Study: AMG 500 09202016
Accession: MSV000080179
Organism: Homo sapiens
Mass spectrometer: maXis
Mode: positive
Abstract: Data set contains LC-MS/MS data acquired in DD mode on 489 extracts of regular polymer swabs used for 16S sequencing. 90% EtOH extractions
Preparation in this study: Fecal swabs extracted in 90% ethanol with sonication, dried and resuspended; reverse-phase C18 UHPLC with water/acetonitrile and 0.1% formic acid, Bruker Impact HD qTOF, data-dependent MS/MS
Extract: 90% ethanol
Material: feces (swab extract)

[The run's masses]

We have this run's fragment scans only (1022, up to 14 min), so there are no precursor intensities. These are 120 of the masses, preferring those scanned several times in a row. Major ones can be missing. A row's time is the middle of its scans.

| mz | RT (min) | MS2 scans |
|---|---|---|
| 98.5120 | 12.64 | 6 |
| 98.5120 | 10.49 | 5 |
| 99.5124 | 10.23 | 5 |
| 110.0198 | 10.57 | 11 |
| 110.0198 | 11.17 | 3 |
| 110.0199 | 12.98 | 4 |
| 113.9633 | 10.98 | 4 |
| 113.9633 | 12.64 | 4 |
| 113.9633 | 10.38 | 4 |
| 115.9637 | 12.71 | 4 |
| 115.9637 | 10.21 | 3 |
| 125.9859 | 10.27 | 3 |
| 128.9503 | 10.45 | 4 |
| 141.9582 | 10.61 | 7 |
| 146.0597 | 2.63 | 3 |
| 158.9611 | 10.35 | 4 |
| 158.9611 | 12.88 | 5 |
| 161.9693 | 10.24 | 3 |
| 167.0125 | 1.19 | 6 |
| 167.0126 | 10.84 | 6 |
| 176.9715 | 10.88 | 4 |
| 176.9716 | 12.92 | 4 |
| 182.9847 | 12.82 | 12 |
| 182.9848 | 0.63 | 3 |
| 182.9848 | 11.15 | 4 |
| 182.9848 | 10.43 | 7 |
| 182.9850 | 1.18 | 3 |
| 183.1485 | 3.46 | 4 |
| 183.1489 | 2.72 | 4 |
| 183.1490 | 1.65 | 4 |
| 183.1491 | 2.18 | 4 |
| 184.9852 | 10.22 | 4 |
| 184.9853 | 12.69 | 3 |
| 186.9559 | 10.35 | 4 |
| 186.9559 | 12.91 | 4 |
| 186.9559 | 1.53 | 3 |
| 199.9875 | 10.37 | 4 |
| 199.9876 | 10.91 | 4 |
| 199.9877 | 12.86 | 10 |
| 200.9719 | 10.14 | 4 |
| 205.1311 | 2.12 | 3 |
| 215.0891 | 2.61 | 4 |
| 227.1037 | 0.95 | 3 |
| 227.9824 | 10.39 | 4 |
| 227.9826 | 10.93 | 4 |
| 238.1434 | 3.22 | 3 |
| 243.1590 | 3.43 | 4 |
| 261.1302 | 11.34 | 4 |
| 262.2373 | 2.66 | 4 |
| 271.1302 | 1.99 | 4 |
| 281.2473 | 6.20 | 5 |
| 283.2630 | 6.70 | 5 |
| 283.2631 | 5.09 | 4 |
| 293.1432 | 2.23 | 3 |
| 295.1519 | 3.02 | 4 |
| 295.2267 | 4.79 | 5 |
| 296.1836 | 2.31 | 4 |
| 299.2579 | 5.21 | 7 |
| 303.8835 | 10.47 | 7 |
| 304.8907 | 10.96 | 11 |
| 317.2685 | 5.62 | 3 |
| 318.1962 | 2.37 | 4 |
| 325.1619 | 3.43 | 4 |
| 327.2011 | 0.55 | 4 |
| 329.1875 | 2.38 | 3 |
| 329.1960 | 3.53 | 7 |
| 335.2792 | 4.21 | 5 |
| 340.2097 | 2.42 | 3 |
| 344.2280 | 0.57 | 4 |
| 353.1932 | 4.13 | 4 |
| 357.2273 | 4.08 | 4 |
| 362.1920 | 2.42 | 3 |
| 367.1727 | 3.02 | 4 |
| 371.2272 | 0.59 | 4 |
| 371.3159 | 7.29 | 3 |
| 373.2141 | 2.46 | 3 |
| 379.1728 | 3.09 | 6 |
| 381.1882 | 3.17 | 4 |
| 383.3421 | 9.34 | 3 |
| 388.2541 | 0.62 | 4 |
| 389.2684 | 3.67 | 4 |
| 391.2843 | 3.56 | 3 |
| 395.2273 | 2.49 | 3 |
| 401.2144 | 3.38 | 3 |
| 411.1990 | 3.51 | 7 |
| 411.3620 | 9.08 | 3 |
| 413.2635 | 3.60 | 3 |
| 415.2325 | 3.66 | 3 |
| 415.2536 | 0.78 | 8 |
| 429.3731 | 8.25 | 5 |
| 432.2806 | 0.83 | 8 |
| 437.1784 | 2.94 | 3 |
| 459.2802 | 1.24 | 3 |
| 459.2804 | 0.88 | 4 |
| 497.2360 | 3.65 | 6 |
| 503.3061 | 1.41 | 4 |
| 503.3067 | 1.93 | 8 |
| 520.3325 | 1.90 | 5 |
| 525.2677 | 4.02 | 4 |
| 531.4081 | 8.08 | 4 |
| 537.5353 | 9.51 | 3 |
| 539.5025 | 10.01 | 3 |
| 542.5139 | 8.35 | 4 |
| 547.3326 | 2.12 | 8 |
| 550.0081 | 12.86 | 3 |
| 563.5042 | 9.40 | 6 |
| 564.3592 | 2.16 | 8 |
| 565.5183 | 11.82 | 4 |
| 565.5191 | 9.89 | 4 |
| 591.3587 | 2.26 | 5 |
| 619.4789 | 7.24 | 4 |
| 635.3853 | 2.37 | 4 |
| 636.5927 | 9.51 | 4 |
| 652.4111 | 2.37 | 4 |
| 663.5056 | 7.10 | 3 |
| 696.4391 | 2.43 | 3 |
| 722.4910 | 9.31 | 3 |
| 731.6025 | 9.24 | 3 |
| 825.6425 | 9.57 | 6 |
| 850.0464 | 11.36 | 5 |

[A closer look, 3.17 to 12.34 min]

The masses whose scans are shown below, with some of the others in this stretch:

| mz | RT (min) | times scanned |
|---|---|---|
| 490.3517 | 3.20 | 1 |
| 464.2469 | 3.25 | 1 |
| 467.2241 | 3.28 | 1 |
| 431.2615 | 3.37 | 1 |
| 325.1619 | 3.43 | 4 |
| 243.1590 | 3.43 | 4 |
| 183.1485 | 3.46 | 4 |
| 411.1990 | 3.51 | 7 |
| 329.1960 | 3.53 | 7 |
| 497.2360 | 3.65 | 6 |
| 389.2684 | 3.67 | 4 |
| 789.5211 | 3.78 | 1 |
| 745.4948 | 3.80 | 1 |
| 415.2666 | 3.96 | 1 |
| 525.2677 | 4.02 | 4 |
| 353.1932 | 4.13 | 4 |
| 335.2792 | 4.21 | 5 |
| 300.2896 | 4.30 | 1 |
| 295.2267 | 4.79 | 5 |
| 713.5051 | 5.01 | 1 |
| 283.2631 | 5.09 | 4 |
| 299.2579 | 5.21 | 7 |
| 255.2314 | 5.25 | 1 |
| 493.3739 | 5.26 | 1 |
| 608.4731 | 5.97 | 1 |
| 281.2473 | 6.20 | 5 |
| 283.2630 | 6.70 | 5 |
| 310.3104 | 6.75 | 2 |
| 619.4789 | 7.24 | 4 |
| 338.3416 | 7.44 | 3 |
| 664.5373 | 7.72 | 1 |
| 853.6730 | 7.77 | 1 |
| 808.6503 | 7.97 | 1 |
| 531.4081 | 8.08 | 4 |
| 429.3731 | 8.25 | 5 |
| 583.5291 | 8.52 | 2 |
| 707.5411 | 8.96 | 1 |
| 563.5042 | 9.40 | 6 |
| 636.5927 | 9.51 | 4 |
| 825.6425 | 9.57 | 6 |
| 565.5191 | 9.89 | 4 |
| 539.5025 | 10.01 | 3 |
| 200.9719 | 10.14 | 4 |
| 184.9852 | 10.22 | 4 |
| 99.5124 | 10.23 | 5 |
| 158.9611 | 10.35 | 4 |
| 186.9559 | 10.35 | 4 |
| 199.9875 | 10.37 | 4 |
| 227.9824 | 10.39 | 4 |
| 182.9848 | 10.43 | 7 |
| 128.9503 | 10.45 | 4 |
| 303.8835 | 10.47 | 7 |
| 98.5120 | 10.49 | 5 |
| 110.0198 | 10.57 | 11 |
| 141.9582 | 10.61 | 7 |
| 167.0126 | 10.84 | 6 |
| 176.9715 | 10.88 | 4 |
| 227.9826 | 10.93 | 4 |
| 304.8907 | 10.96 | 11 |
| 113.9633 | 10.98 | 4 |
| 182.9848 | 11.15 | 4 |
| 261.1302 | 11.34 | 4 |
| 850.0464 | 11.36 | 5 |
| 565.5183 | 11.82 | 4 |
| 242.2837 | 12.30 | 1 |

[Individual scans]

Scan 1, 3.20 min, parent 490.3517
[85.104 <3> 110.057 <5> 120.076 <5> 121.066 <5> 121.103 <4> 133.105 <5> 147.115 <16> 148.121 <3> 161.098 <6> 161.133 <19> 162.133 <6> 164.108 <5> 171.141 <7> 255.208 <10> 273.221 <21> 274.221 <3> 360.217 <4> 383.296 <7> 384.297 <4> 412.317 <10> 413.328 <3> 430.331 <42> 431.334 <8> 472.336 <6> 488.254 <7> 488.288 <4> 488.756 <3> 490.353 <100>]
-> Likely formula C29H47NO5 ([M+H]+, ion C29H48NO5+). Likely class: Steroids and steroid derivatives. This scan alone may not settle the call.
Peak assignments:
161.133: C12H17+
164.108: C10H14NO+
273.221: C19H29O+
360.217: C21H30NO4+
383.296: C26H39O2+
430.331: C27H44NO3+
490.353: C29H48NO5+ precursor
Possible structures for C29H47NO5 [M+H]+ (probability):
CC(=O)OC1CC(CO)CNC12OC1CC3C4CCC5CC(O)CCC5(C)C4CCC3(C)C1C2C (in silico) 0.11
something else 0.89

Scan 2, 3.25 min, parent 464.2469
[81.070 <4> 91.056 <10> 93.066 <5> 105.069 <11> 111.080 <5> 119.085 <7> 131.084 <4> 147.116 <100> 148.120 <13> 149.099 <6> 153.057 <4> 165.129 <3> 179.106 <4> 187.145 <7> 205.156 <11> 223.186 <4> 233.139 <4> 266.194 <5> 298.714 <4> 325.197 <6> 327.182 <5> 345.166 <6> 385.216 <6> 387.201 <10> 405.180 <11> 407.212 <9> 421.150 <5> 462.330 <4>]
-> Likely formula C21H34O10 ([M+NH4]+, ion C21H38NO10+). This scan alone may not settle the call.
Peak assignments:
81.070: C6H9+
105.069: C8H9+
111.080: C7H11O+
119.085: C9H11+
147.116: C11H15+
266.194: C12H28NO5+
387.201: C19H31O8+

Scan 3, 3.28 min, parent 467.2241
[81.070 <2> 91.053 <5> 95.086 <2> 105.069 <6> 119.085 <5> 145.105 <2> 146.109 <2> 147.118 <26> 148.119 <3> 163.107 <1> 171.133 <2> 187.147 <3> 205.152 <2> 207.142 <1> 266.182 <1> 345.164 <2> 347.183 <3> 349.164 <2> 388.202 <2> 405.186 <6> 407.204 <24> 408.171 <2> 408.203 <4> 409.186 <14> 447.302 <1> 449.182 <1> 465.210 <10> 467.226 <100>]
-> Likely formula C22H36O9 ([M+Na]+, ion C22H36NaO9+). This scan alone may not settle the call.
Peak assignments:
81.070: C6H9+
95.086: C7H11+
105.069: C8H9+
119.085: C9H11+
147.118: C11H15+
187.147: C14H19+
405.186: C20H30NaO7+
407.204: C20H32NaO7+
467.226: C22H36NaO9+ precursor

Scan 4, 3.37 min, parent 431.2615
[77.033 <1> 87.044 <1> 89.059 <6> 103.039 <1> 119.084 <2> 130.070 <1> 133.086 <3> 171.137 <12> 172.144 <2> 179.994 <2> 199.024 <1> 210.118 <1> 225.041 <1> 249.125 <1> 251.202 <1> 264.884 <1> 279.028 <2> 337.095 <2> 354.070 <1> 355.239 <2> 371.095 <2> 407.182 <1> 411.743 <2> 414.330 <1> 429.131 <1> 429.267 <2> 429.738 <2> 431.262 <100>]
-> Small ions: 103.039 C4H7O3+, 89.059 C4H9O2+, 87.044 C4H7O2+. Commonly read as 89.059 (polyethylene glycol unit), though other structures fit. No confident formula. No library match.

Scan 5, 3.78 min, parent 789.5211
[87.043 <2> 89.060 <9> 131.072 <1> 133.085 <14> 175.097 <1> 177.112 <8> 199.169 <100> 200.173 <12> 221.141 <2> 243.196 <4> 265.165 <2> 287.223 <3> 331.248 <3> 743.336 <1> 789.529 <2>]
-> Best ion formula, uncertain: C38H77O16+. Likely class: Fatty Acyls.
Peak assignments:
89.060: C4H9O2+
133.085: C6H13O3+
177.112: C8H17O4+
199.169: C12H23O2+

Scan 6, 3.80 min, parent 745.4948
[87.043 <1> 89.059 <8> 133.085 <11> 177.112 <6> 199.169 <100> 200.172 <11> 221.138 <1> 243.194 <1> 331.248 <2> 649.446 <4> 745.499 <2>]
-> Tentatively CCCCCCCCCC(=O)OCCOCCOCCOCCOCCOCCOCCOCCOCCOCCOCCOCCOCCO (C36H72O15, [M+H]+).
Peak assignments:
89.059: C4H9O2+
133.085: C6H13O3+
177.112: C8H17O4+
199.169: C12H23O2+
745.499: C36H73O15+ precursor
Possible structures for C36H72O15 [M+H]+ (probability):
CCCCCCCCCC(=O)OCCOCCOCCOCCOCCOCCOCCOCCOCCOCCOCCOCCOCCO 0.53
something else 0.47

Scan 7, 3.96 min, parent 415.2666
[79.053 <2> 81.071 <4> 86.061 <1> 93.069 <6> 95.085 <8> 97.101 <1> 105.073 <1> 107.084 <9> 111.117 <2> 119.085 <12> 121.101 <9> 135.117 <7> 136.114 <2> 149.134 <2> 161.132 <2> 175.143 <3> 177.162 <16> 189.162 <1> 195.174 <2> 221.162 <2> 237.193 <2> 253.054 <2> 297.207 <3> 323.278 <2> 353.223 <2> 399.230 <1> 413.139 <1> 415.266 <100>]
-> Small ions: 161.132 C12H17+, 135.117 C10H15+, 121.101 C9H13+, 119.085 C9H11+, 111.117 C8H15+, 97.101 C7H13+, 95.085 C7H11+, 93.069 C7H9+. No confident formula. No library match.

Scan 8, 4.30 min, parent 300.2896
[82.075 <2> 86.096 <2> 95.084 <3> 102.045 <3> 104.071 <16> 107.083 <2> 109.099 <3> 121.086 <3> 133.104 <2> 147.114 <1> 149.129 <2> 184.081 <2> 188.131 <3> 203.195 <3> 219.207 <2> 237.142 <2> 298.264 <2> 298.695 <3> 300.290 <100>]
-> Likely formula C18H37NO2 ([M+H]+, ion C18H38NO2+).

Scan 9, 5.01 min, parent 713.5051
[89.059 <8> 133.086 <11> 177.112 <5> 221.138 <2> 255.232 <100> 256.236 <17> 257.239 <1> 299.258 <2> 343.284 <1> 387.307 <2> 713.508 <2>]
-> [M+H]+ of C36H72O13; a weak lead is CCCCCCCCCCCCCC(=O)OCCOCCOCCOCCOCCOCCOCCOCCOCCOCCOCCO or something close to it.
Peak assignments:
89.059: C4H9O2+
133.086: C6H13O3+
177.112: C8H17O4+
255.232: C16H31O2+
713.508: C36H73O13+ precursor

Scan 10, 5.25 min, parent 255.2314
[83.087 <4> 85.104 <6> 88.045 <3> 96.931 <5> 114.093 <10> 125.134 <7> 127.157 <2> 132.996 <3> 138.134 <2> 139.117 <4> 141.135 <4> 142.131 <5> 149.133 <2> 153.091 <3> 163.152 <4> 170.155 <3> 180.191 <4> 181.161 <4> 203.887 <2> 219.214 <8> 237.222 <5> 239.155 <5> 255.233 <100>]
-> Likely formula C16H30O2 ([M+H]+, ion C16H31O2+).

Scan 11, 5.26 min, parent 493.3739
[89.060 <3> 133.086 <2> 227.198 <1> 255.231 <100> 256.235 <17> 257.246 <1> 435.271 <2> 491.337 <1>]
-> [M+H]+ of C26H52O8; a weak lead is CCCCCCCCCCCCCC(=O)OCCOCCOCCOCCOCCOCCO or something close to it. Likely class: Fatty Acyls.
Peak assignments:
255.231: C16H31O2+

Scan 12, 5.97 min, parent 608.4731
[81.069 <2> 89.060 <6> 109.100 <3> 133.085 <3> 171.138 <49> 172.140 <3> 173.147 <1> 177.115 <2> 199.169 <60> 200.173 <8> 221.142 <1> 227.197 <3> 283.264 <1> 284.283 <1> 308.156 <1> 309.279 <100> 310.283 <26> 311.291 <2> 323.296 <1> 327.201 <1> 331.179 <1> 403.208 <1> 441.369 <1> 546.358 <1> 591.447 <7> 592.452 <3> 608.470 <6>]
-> Best ion formula, uncertain: C32H66NO9+. This ion alone may not settle the call.
Peak assignments:
171.138: C10H19O2+
199.169: C12H23O2+
309.279: C20H37O2+
591.447: C32H63O9+
608.470: C32H66NO9+ precursor

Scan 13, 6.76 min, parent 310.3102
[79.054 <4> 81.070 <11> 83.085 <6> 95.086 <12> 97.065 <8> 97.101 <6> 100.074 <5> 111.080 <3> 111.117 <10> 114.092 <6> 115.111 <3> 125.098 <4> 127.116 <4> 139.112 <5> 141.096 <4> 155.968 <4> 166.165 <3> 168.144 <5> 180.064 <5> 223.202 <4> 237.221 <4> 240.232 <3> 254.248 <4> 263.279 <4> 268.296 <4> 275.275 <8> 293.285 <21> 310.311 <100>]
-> A weak lead: FA 20:1 amide, C20H39NO, [M+H]+.
Peak assignments:
79.054: C6H7+
81.070: C6H9+
83.085: C6H11+
95.086: C7H11+
97.065: C6H9O+
97.101: C7H13+
111.080: C7H11O+
111.117: C8H15+
114.092: C6H12NO+
115.111: C7H15O+
139.112: C9H15O+
237.221: C16H29O+
240.232: C15H30NO+
254.248: C16H32NO+
293.285: C20H37O+
310.311: C20H40NO+ precursor

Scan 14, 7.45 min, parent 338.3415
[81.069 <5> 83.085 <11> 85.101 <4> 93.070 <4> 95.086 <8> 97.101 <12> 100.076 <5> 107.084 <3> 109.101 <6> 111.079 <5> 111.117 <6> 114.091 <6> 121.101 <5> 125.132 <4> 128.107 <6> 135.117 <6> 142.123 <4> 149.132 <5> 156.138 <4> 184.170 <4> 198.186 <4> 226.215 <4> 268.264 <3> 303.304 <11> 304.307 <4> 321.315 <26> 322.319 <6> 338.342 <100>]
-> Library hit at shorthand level: FA 22:1 amide | C22H43NO | [M+H]+. Belongs to fatty acid amide.
Peak assignments:
81.069: C6H9+
83.085: C6H11+
85.101: C6H13+
93.070: C7H9+
95.086: C7H11+
97.101: C7H13+
100.076: C5H10NO+
109.101: C8H13+
111.117: C8H15+
114.091: C6H12NO+
121.101: C9H13+
125.132: C9H17+
128.107: C7H14NO+
135.117: C10H15+
142.123: C8H16NO+
149.132: C11H17+
156.138: C9H18NO+
184.170: C11H22NO+
198.186: C12H24NO+
226.215: C14H28NO+
268.264: C17H34NO+
303.304: C22H39+
321.315: C22H41O+
338.342: C22H44NO+ precursor

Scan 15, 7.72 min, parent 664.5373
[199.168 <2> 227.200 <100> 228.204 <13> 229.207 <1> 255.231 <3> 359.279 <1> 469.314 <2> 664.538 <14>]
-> Likely formula C36H70O9 ([M+NH4]+, ion C36H74NO9+).
Peak assignments:
227.200: C14H27O2+
664.538: C36H74NO9+ precursor

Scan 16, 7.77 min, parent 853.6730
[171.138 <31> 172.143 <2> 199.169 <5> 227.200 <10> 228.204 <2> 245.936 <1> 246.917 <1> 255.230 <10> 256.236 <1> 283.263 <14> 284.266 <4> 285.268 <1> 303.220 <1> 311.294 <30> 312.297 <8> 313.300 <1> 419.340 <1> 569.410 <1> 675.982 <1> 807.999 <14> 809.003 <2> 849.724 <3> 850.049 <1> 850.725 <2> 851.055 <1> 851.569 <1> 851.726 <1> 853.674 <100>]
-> [M+Na]+ of C48H94O10; a weak lead is CCCCCCCCCCCCCCCCCC(=O)OCCOCCOCCOCCOCCOCCOCCOC(=O)CCCCCCCCCCCCCCC or something close to it. This ion alone may not settle the call.
Peak assignments:
171.138: C10H19O2+
199.169: C12H23O2+
227.200: C14H27O2+
255.230: C16H31O2+
283.263: C18H35O2+
311.294: C20H39O2+
853.674: C48H94NaO10+ precursor

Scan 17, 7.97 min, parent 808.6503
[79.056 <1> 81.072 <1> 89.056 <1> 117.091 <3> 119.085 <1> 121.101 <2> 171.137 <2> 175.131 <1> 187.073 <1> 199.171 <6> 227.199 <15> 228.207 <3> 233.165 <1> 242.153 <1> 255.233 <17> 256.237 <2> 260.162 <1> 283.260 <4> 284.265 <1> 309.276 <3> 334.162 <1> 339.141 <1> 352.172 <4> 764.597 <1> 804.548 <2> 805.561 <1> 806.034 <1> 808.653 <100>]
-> Small ions: 121.101 C9H13+, 119.085 C9H11+. No confident formula. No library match.

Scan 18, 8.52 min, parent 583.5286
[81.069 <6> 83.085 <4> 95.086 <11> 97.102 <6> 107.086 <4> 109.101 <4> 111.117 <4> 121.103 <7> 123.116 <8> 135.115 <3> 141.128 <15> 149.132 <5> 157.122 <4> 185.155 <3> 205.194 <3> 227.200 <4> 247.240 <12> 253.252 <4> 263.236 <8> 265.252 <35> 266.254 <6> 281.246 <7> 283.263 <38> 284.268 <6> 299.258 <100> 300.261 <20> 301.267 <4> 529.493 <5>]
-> Likely formula C36H70O5 ([M+H]+, ion C36H71O5+).
Peak assignments:
81.069: C6H9+
95.086: C7H11+
97.102: C7H13+
111.117: C8H15+
123.116: C9H15+
141.128: C9H17O+
149.132: C11H17+
247.240: C18H31+
263.236: C18H31O+
265.252: C18H33O+
281.246: C18H33O2+
283.263: C18H35O2+
299.258: C18H35O3+
Possible structures for C36H70O5 [M+H]+ (probability):
12-(12-hydroxyoctadecanoyloxy)octadecanoic acid, CCCCCCC(O)CCCCCCCCCCC(=O)OC(CCCCCC)CCCCCCCCCCC(=O)O 0.07
12-(7-hydroxyoctadecanoyloxy)octadecanoic acid, CCCCCCCCCCCC(O)CCCCCC(=O)OC(CCCCCC)CCCCCCCCCCC(=O)O 0.05
18-(18-hydroxyoctadecanoyloxy)octadecanoic acid, O=C(O)CCCCCCCCCCCCCCCCCOC(=O)CCCCCCCCCCCCCCCCCO 0.03
something else 0.85

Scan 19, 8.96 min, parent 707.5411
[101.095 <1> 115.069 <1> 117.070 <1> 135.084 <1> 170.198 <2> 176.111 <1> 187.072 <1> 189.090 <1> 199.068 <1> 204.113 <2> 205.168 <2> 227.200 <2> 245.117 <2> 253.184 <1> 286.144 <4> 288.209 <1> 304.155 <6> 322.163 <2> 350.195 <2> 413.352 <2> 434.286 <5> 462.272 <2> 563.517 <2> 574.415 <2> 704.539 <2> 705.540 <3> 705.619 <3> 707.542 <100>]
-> Small ions: 117.070 C9H9+. No confident formula. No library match.

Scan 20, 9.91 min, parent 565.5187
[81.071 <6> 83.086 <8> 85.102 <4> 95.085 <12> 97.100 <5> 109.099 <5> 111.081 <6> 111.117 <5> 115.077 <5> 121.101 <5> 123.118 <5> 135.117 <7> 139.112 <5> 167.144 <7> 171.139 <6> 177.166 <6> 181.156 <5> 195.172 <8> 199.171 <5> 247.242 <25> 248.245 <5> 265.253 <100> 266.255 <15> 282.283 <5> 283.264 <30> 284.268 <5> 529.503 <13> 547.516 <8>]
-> Ion formula C36H69O4+; adduct and structure open. Likely class: Fatty Acyls.
Peak assignments:
81.071: C6H9+
83.086: C6H11+
95.085: C7H11+
97.100: C7H13+
111.081: C7H11O+
111.117: C8H15+
121.101: C9H13+
135.117: C10H15+
139.112: C9H15O+
247.242: C18H31+
265.253: C18H33O+
283.264: C18H35O2+

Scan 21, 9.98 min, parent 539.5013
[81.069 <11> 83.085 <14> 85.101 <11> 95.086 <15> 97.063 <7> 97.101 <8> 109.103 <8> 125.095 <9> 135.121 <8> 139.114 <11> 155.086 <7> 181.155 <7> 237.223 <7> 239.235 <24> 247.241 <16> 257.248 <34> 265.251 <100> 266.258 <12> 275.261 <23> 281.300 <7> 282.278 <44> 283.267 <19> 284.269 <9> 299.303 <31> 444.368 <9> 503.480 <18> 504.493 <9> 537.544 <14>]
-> Ion formula C34H67O4+; adduct and structure open. Likely class: Fatty Acyls.
Peak assignments:
81.069: C6H9+
83.085: C6H11+
85.101: C6H13+
95.086: C7H11+
97.101: C7H13+
125.095: C8H13O+
247.241: C18H31+
257.248: C16H33O2+
265.251: C18H33O+
503.480: C34H63O2+

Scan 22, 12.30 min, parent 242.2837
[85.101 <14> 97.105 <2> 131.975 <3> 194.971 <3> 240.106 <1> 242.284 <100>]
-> Ion formula C16H36N+; adduct and structure open. Likely class: Organonitrogen compounds.
Peak assignments:
85.101: C6H13+
242.284: C16H36N+ precursor

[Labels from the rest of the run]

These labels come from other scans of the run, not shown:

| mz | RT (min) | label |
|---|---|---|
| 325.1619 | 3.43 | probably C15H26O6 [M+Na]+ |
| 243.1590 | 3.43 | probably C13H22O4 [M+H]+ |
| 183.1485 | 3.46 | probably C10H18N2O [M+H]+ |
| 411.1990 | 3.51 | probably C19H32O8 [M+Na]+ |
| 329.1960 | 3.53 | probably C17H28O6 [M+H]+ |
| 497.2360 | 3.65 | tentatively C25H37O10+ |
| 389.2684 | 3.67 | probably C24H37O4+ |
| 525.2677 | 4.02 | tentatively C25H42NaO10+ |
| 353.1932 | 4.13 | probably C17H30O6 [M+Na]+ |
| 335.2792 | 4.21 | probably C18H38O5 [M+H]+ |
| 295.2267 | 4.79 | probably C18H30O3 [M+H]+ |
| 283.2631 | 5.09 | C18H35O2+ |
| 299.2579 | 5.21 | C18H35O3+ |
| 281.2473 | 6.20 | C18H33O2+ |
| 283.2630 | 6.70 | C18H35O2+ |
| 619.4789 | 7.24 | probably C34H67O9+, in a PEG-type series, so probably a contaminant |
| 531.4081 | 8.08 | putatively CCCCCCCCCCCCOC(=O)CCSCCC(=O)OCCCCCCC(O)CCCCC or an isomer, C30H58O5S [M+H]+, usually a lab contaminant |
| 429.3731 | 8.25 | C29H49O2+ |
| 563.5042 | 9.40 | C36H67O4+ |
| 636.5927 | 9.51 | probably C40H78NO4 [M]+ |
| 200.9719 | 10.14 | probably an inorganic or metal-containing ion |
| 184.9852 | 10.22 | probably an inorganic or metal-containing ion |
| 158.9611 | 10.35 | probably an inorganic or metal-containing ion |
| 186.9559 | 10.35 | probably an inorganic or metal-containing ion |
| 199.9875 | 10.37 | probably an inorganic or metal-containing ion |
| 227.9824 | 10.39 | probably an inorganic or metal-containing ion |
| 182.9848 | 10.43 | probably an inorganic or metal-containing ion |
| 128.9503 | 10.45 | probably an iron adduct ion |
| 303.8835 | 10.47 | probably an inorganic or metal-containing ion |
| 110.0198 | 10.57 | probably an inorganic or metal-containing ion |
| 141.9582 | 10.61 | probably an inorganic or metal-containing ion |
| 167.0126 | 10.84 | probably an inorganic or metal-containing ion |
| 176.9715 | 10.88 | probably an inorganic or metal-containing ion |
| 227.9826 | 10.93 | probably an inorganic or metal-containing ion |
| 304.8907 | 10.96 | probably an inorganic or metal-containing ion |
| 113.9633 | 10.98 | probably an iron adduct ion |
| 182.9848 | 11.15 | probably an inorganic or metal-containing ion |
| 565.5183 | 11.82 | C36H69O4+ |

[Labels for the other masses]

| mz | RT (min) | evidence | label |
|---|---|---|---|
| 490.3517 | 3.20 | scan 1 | probably C29H47NO5 [M+H]+ |
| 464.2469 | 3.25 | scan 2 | probably C21H34O10 [M+NH4]+ |
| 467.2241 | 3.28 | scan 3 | probably C22H36O9 [M+Na]+ |
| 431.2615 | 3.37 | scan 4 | unknown |
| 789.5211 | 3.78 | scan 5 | tentatively C38H77O16+ |
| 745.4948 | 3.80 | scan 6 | tentatively CCCCCCCCCC(=O)OCCOCCOCCOCCOCCOCCOCCOCCOCCOCCOCCOCCOCCO, C36H72O15 [M+H]+, usually a lab contaminant |
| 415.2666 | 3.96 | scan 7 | unknown |
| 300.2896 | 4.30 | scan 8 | probably C18H37NO2 [M+H]+ |
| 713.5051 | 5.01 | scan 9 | tentatively CCCCCCCCCCCCCC(=O)OCCOCCOCCOCCOCCOCCOCCOCCOCCOCCOCCO or an isomer, C36H72O13 [M+H]+, usually a lab contaminant |
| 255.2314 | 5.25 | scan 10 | probably C16H30O2 [M+H]+ |
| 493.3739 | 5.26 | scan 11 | tentatively CCCCCCCCCCCCCC(=O)OCCOCCOCCOCCOCCOCCO or an isomer, C26H52O8 [M+H]+, usually a lab contaminant |
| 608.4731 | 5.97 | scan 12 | tentatively C32H66NO9+ |
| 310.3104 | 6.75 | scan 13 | tentatively FA 20:1 amide, C20H39NO [M+H]+ |
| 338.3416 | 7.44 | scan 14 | putatively FA 22:1 amide, C22H43NO [M+H]+, usually a lab contaminant |
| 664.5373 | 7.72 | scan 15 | probably C36H70O9 [M+NH4]+ |
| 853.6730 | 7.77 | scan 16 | tentatively CCCCCCCCCCCCCCCCCC(=O)OCCOCCOCCOCCOCCOCCOCCOC(=O)CCCCCCCCCCCCCCC or an isomer, C48H94O10 [M+Na]+, usually a lab contaminant |
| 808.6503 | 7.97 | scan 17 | unknown |
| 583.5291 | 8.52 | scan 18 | probably C36H70O5 [M+H]+ |
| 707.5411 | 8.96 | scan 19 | unknown |
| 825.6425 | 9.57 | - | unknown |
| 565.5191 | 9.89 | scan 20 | C36H69O4+ |
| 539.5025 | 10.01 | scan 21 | C34H67O4+ |
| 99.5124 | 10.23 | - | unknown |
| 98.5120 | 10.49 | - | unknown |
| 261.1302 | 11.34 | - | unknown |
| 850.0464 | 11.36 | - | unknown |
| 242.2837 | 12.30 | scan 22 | C16H36N+ |